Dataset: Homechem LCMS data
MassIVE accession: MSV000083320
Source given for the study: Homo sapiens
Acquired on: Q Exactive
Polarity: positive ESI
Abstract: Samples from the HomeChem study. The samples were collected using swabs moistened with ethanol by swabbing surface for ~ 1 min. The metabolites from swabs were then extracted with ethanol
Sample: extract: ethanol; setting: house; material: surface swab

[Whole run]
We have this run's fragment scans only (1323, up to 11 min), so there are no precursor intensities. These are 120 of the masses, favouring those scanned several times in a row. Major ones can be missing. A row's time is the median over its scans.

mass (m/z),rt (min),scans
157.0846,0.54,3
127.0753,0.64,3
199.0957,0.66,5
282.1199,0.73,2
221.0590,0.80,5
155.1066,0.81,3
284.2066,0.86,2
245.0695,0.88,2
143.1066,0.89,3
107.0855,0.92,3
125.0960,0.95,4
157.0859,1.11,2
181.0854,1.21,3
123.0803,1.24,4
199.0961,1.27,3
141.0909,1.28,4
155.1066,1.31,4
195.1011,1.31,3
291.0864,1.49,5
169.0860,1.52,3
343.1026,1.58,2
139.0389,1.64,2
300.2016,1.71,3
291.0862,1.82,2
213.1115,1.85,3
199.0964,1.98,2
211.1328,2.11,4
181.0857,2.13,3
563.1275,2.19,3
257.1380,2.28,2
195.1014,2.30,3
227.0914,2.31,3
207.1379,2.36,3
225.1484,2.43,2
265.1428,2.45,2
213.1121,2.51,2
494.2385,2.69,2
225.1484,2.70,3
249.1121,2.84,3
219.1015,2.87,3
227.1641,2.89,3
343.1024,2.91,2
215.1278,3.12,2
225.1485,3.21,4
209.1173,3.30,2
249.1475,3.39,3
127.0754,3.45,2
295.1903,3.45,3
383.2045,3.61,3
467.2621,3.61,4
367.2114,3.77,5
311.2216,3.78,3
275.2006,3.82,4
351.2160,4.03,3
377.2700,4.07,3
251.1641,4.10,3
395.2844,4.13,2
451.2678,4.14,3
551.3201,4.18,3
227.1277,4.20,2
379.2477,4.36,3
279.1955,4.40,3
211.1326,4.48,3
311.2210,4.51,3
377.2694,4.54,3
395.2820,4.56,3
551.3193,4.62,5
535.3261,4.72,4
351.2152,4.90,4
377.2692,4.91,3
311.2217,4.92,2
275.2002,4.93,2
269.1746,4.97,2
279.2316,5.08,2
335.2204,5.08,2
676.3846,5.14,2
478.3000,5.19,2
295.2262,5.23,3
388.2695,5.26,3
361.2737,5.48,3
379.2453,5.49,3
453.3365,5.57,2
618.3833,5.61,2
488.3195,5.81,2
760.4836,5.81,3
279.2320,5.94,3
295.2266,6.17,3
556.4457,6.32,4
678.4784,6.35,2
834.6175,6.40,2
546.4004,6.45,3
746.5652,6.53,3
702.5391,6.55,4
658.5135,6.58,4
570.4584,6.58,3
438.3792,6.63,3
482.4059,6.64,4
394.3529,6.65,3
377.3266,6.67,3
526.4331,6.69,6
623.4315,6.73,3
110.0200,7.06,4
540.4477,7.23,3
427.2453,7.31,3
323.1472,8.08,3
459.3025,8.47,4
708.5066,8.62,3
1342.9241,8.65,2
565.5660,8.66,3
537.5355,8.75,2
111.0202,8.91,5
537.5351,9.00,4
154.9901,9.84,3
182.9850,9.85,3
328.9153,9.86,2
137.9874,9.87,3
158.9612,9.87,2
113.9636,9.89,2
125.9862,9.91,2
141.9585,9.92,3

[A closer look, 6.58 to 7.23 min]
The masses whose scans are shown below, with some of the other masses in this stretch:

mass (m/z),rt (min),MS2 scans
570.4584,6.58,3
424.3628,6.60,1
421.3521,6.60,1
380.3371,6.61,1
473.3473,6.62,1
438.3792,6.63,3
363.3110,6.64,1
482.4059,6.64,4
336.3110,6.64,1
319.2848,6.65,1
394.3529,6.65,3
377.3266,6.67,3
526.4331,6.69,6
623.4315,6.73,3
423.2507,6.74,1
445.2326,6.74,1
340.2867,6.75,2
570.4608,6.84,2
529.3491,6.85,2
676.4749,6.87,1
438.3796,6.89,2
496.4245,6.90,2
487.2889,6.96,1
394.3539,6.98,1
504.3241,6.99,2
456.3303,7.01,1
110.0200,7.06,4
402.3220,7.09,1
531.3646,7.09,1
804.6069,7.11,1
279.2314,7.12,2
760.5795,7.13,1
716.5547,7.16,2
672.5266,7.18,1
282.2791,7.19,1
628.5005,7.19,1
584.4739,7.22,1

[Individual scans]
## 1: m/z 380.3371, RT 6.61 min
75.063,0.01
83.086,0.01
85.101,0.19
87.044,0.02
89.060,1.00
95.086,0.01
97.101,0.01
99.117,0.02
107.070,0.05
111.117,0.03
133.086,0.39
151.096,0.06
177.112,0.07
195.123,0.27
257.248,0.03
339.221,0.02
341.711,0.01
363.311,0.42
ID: [M+NH4]+ of C20H42O5; probably 3,6,9,12-Tetraoxatetracosan-1-ol, CCCCCCCCCCCCOCCOCCOCCOCCO or a near isomer. Confidence 0.83. Likely class: Organooxygen compounds.
Peak assignments: m/z 85.101 C6H13+ | m/z 107.070 C4H11O3+ | m/z 151.096 C6H15O4+ | m/z 195.123 C8H19O5+ | m/z 363.311 C20H43O5+ (loss of NH3)

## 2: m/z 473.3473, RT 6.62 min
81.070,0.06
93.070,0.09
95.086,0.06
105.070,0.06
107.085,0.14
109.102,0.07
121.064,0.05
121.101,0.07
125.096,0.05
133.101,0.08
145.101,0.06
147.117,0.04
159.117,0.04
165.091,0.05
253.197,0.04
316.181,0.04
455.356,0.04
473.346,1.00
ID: Formula candidates: C26H49O7+, score 0.63. Top candidate: [M+H]+ of C26H48O7. Under C26H49O7+: peaks explained: 165.091 C10H13O2+, 159.117 C12H15+, 147.117 C11H15+, 145.101 C11H13+, 133.101 C10H13+, 121.101 C9H13+, 121.064 C8H9O+, 109.102 C8H13+, 107.085 C8H11+, 105.070 C8H9+, 95.086 C7H11+, 93.070 C7H9+, 81.070 C6H9+.

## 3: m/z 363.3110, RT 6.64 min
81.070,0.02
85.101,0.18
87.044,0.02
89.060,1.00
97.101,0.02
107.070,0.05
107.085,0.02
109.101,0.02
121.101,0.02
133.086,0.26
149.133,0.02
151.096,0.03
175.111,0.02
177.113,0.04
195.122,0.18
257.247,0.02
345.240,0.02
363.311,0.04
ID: Appears at about the same time as scan 1, and the two masses fit one molecule, C20H42O5, as [M+NH4]+ there and [M+H]+ here. Tentatively 3,6,9,12-Tetraoxatetracosan-1-ol, CCCCCCCCCCCCOCCOCCOCCOCCO or a related isomer (C20H42O5, [M+H]+). Confidence 0.58. Likely class: Organooxygen compounds.
Peak assignments: m/z 85.101 C6H13+ | m/z 107.070 C4H11O3+ | m/z 195.122 C8H19O5+ | m/z 363.311 precursor
Possible structures for C20H42O5 [M+H]+ (probability): 3,6,9,12-Tetraoxatetracosan-1-ol, CCCCCCCCCCCCOCCOCCOCCOCCO (0.30) | 2-[2-[2-[2-(3-methylundecoxy)ethoxy]ethoxy]ethoxy]ethanol, CCCCCCCCC(C)CCOCCOCCOCCOCCO (0.03) | none of these (0.67)

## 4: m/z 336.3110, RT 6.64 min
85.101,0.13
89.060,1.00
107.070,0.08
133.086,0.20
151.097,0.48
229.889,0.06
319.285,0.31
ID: [M+NH4]+ of C18H38O4; probably Triethylene Glycol Monododecyl Ether, CCCCCCCCCCCCOCCOCCOCCO or a near isomer. Confidence 0.72. Likely class: Organooxygen compounds.
Peak assignments: m/z 85.101 C6H13+ | m/z 107.070 C4H11O3+ | m/z 151.097 C6H15O4+ | m/z 319.285 C18H39O4+ (loss of NH3)

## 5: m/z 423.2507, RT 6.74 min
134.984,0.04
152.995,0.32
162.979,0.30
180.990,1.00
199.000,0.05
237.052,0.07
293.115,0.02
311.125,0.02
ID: [M+H]+ of C20H39O7P; best candidate, uncertain: dibutyl 2-dibutoxyphosphorylbutanedioate, CCCCOC(=O)CC(C(=O)OCCCC)P(=O)(OCCCC)OCCCC. Confidence 0.64. Likely class: Organic phosphonic acids and derivatives.
Peak assignments: m/z 152.995 C3H6O5P+ | m/z 162.979 C4H4O5P+ | m/z 180.990 C4H6O6P+ | m/z 199.000 C4H8O7P+ | m/z 237.052 C8H14O6P+
Possible structures for C20H39O7P [M+H]+ (probability): dibutyl 2-dibutoxyphosphorylbutanedioate, CCCCOC(=O)CC(C(=O)OCCCC)P(=O)(OCCCC)OCCCC (0.64) | none of these (0.36)

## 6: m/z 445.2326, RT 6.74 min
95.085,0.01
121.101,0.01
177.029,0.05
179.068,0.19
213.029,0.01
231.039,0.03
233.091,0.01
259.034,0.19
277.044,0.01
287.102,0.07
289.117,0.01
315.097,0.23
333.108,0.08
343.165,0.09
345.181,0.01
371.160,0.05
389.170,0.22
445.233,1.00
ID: Appears at about the same time as scan 5, and the two masses fit one molecule, C20H39O7P, as [M+H]+ there and [M+Na]+ here. [M+Na]+ of C20H39O7P; best candidate, uncertain: dibutyl 2-dibutoxyphosphorylbutanedioate, CCCCOC(=O)CC(C(=O)OCCCC)P(=O)(OCCCC)OCCCC. Confidence 0.54. Likely class: Organic phosphonic acids and derivatives.
Peak assignments: m/z 95.085 C7H11+ | m/z 121.101 C9H13+ | m/z 177.029 C4H11NaO4P+ | m/z 179.068 C8H12NaO3+ | m/z 213.029 C7H11NaO4P+ | m/z 231.039 C7H13NaO5P+ | m/z 233.091 C8H19NaO4P+ | m/z 259.034 C8H13NaO6P+ | m/z 277.044 C8H15NaO7P+ | m/z 287.102 C11H21NaO5P+ | m/z 289.117 C11H23NaO5P+ | m/z 315.097 C12H21NaO6P+ | m/z 333.108 C12H23NaO7P+ | m/z 343.165 C15H29NaO5P+ | m/z 371.160 C16H29NaO6P+ (loss of C4H10O) | m/z 389.170 C16H31NaO7P+ (loss of C4H8) | m/z 445.233 precursor
Possible structures for C20H39O7P [M+Na]+ (probability): dibutyl 2-dibutoxyphosphorylbutanedioate, CCCCOC(=O)CC(C(=O)OCCCC)P(=O)(OCCCC)OCCCC (0.54) | CC(C)COC(=O)CC(C(=O)OCC(C)C)P(=O)(OCC(C)C)OCC(C)C (in silico) (0.06) | none of these (0.40)

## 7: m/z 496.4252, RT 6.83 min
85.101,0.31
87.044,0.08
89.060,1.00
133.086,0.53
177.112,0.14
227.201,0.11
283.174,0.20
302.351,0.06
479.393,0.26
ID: Small ions: 133.086 C6H13O3+, 89.060 C4H9O2+, 87.044 C4H7O2+, 85.101 C6H13+. Possible markers: 133.086 (polyethylene glycol unit), 89.060 (polyethylene glycol unit).

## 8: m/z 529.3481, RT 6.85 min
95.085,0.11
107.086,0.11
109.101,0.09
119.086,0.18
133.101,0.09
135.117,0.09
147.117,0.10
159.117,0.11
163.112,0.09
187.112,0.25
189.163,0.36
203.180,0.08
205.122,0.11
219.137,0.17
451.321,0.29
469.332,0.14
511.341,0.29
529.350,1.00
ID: Best ion formula, uncertain: C30H50NaO6+. A better scan would help confirm this. Confidence 0.82.
Peak assignments: m/z 95.085 C7H11+ | m/z 107.086 C8H11+ | m/z 109.101 C8H13+ | m/z 119.086 C9H11+ | m/z 133.101 C10H13+ | m/z 135.117 C10H15+ | m/z 147.117 C11H15+ | m/z 159.117 C12H15+ | m/z 163.112 C11H15O+ | m/z 187.112 C13H15O+ | m/z 189.163 C14H21+ | m/z 203.180 C15H23+ | m/z 205.122 C13H17O2+ | m/z 219.137 C14H19O2+ | m/z 451.321 C30H43O3+ | m/z 469.332 C30H45O4+ | m/z 511.341 C30H48NaO5+ (loss of H2O) | m/z 529.350 precursor

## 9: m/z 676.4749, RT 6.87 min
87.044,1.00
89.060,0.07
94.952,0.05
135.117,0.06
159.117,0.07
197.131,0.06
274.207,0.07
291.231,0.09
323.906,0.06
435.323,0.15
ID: Small ions: 159.117 C12H15+, 135.117 C10H15+, 89.060 C4H9O2+, 87.044 C4H7O2+.

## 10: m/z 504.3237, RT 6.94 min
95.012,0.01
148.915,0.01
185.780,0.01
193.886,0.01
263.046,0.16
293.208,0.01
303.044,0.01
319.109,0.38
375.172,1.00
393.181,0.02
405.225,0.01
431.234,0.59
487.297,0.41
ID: [M+NH4]+ of C29H43O4P; best candidate, uncertain: CC(C)(C)c1cc2c(c(C(C)(C)C)c1)OP(=O)(O)Oc1c(cc(C(C)(C)C)cc1C(C)(C)C)C2. Confidence 0.63.
Peak assignments: m/z 263.046 C13H12O4P+ | m/z 319.109 C17H20O4P+ | m/z 375.172 C21H28O4P+ | m/z 431.234 C25H36O4P+ (loss of C4H11N) | m/z 487.297 C29H44O4P+ (loss of NH3)
Possible structures for C29H43O4P [M+NH4]+ (probability): CC(C)(C)c1cc2c(c(C(C)(C)C)c1)OP(=O)(O)Oc1c(cc(C(C)(C)C)cc1C(C)(C)C)C2 (0.63) | none of these (0.37)

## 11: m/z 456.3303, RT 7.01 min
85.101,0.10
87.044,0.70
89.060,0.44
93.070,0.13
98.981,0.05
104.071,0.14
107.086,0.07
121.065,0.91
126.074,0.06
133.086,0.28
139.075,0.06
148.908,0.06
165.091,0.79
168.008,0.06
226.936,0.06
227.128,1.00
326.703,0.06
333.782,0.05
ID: Formula candidates: C25H46NO6+, score 0.35. Small ions: 133.086 C6H13O3+, 121.065 C8H9O+, 107.086 C8H11+, 104.071 C4H10NO2+, 93.070 C7H9+, 89.060 C4H9O2+, 87.044 C4H7O2+, 85.101 C6H13+. Possible markers: 133.086 (polyethylene glycol unit), 89.060 (polyethylene glycol unit).

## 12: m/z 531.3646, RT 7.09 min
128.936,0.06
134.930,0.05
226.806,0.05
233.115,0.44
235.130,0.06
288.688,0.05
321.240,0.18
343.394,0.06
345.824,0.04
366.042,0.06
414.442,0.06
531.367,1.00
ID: Composition C30H52NaO6+; not identified further. A better scan would help confirm this. Confidence 0.94.
Peak assignments: m/z 233.115 C12H18NaO3+ | m/z 235.130 C12H20NaO3+ | m/z 321.240 C18H34NaO3+ | m/z 531.367 precursor

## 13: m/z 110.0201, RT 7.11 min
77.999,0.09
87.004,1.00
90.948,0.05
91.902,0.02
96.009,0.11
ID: Reads as inorganic or metal-containing ion. Confidence 0.92.

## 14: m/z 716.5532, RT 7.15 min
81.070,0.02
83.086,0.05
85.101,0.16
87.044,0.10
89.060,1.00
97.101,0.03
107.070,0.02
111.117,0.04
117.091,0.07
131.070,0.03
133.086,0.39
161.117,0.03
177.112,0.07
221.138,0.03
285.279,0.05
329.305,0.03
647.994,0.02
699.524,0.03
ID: Tentatively CCCCCCCCCCCCCCOCCOCCOCCOCCOCCOCCOCCOCCOCCOCCOCCO or a related isomer (C36H74O12, [M+NH4]+). Confidence 0.69. Likely class: Organooxygen compounds.
Peak assignments: m/z 83.086 C6H11+ | m/z 85.101 C6H13+ | m/z 87.044 C4H7O2+ | m/z 89.060 C4H9O2+ | m/z 111.117 C8H15+ | m/z 117.091 C6H13O2+ | m/z 133.086 C6H13O3+ | m/z 177.112 C8H17O4+ | m/z 285.279 C18H37O2+

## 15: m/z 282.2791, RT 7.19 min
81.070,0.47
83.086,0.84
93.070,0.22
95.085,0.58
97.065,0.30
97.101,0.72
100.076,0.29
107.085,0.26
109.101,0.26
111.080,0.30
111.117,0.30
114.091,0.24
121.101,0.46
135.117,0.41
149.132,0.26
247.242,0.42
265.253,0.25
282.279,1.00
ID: Tentatively the lipid FA 18:1 amide (C18H35NO, [M+H]+). Confidence 0.52.
Peak assignments: m/z 81.070 C6H9+ | m/z 83.086 C6H11+ | m/z 93.070 C7H9+ | m/z 95.085 C7H11+ | m/z 97.065 C6H9O+ | m/z 97.101 C7H13+ | m/z 100.076 C5H10NO+ | m/z 107.085 C8H11+ | m/z 109.101 C8H13+ | m/z 111.080 C7H11O+ | m/z 111.117 C8H15+ | m/z 114.091 C6H12NO+ | m/z 121.101 C9H13+ | m/z 135.117 C10H15+ | m/z 149.132 C11H17+ | m/z 247.242 C18H31+ (loss of H2O + NH3) | m/z 265.253 C18H33O+ (loss of NH3) | m/z 282.279 precursor

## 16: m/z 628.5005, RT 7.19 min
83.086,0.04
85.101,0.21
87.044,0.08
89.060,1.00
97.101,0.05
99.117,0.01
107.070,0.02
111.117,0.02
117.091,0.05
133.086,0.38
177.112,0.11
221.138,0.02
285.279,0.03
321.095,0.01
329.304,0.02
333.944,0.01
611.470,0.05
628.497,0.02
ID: Tentatively CCCCCCCCCCCCCCOCCOCCOCCOCCOCCOCCOCCOCCOCCO or a related isomer (C32H66O10, [M+NH4]+). Confidence 0.52. Likely class: Organooxygen compounds.
Peak assignments: m/z 83.086 C6H11+ | m/z 85.101 C6H13+ | m/z 87.044 C4H7O2+ | m/z 89.060 C4H9O2+ | m/z 97.101 C7H13+ | m/z 117.091 C6H13O2+ | m/z 133.086 C6H13O3+ | m/z 177.112 C8H17O4+ | m/z 611.470 C32H67O10+ (loss of NH3) | m/z 628.497 precursor

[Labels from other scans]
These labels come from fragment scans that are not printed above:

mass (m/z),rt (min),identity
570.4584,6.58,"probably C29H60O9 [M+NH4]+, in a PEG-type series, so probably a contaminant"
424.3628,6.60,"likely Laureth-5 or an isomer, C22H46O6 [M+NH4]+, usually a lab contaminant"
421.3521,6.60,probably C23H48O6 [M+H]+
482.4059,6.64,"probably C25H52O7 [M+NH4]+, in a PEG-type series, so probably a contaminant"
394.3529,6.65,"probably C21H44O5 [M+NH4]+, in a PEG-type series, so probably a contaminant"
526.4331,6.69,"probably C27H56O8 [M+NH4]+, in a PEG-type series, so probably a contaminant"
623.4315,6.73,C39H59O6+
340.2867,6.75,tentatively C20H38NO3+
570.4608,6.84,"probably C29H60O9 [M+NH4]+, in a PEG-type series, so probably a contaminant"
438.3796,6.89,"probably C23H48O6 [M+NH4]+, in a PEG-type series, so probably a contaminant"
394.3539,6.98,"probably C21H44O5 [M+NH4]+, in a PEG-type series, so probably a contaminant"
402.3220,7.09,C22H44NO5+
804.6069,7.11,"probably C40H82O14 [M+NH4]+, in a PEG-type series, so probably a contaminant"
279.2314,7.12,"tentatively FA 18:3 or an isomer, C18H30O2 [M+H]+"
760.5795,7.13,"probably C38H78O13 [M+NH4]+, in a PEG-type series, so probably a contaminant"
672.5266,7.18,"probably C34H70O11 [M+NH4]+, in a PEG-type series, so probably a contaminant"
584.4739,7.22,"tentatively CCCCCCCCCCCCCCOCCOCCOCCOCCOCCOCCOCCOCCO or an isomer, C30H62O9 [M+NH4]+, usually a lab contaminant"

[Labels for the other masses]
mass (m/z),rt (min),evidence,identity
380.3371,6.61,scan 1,"likely 3,6,9,12-Tetraoxatetracosan-1-ol or an isomer, C20H42O5 [M+NH4]+, usually a lab contaminant"
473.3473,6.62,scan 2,unlabelled
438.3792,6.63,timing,probably [M+NH4]+ of the molecule that gives 421.3521 (C23H48O6)
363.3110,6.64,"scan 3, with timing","probably [M+H]+ of the molecule that gives 380.3371 (likely 3,6,9,12-Tetraoxatetracosan-1-ol or an isomer), usually a lab contaminant"
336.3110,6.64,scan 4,"likely Triethylene Glycol Monododecyl Ether or an isomer, C18H38O4 [M+NH4]+, usually a lab contaminant"
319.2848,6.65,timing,"probably [M+H]+ of the molecule that gives 336.3110 (likely Triethylene Glycol Monododecyl Ether or an isomer), usually a lab contaminant"
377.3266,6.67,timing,"probably [M+H]+ of the molecule that gives 394.3529 (C21H44O5), in a PEG-type series, so probably a contaminant"
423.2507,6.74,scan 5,"tentatively dibutyl 2-dibutoxyphosphorylbutanedioate, C20H39O7P [M+H]+, usually a lab contaminant"
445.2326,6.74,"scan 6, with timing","probably [M+Na]+ of the molecule that gives 423.2507 (tentatively dibutyl 2-dibutoxyphosphorylbutanedioate), usually a lab contaminant"
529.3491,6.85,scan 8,tentatively C30H50NaO6+
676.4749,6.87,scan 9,unlabelled
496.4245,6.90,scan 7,unlabelled
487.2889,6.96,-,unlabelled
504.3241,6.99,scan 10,"tentatively CC(C)(C)c1cc2c(c(C(C)(C)C)c1)OP(=O)(O)Oc1c(cc(C(C)(C)C)cc1C(C)(C)C)C2, C29H43O4P [M+NH4]+, usually a lab contaminant"
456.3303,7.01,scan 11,unlabelled
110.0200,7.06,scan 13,probably an inorganic or metal-containing ion
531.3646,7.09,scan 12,probably C30H52NaO6+
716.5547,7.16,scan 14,"tentatively CCCCCCCCCCCCCCOCCOCCOCCOCCOCCOCCOCCOCCOCCOCCOCCO or an isomer, C36H74O12 [M+NH4]+, usually a lab contaminant"
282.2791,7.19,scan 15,"tentatively FA 18:1 amide, C18H35NO [M+H]+, usually a lab contaminant"
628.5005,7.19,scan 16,"tentatively CCCCCCCCCCCCCCOCCOCCOCCOCCOCCOCCOCCOCCOCCO or an isomer, C32H66O10 [M+NH4]+, usually a lab contaminant"

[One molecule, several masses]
- At 6.60 min, 2 masses probably come from one molecule, C23H48O6: 421.3521 [M+H]+ and 438.3792 [M+NH4]+.
- At 6.61 min, 2 masses probably come from one molecule, likely 3,6,9,12-Tetraoxatetracosan-1-ol or an isomer (C20H42O5), usually a lab contaminant: 380.3371 [M+NH4]+ and 363.3110 [M+H]+.
- At 6.64 min, 2 masses probably come from one molecule, likely Triethylene Glycol Monododecyl Ether or an isomer (C18H38O4), usually a lab contaminant: 336.3110 [M+NH4]+ and 319.2848 [M+H]+.
- At 6.65 min, 2 masses probably come from one molecule, C21H44O5, in a PEG-type series, so probably a contaminant: 394.3529 [M+NH4]+ and 377.3266 [M+H]+.
- At 6.74 min, 2 masses probably come from one molecule, tentatively dibutyl 2-dibutoxyphosphorylbutanedioate (C20H39O7P), usually a lab contaminant: 423.2507 [M+H]+ and 445.2326 [M+Na]+.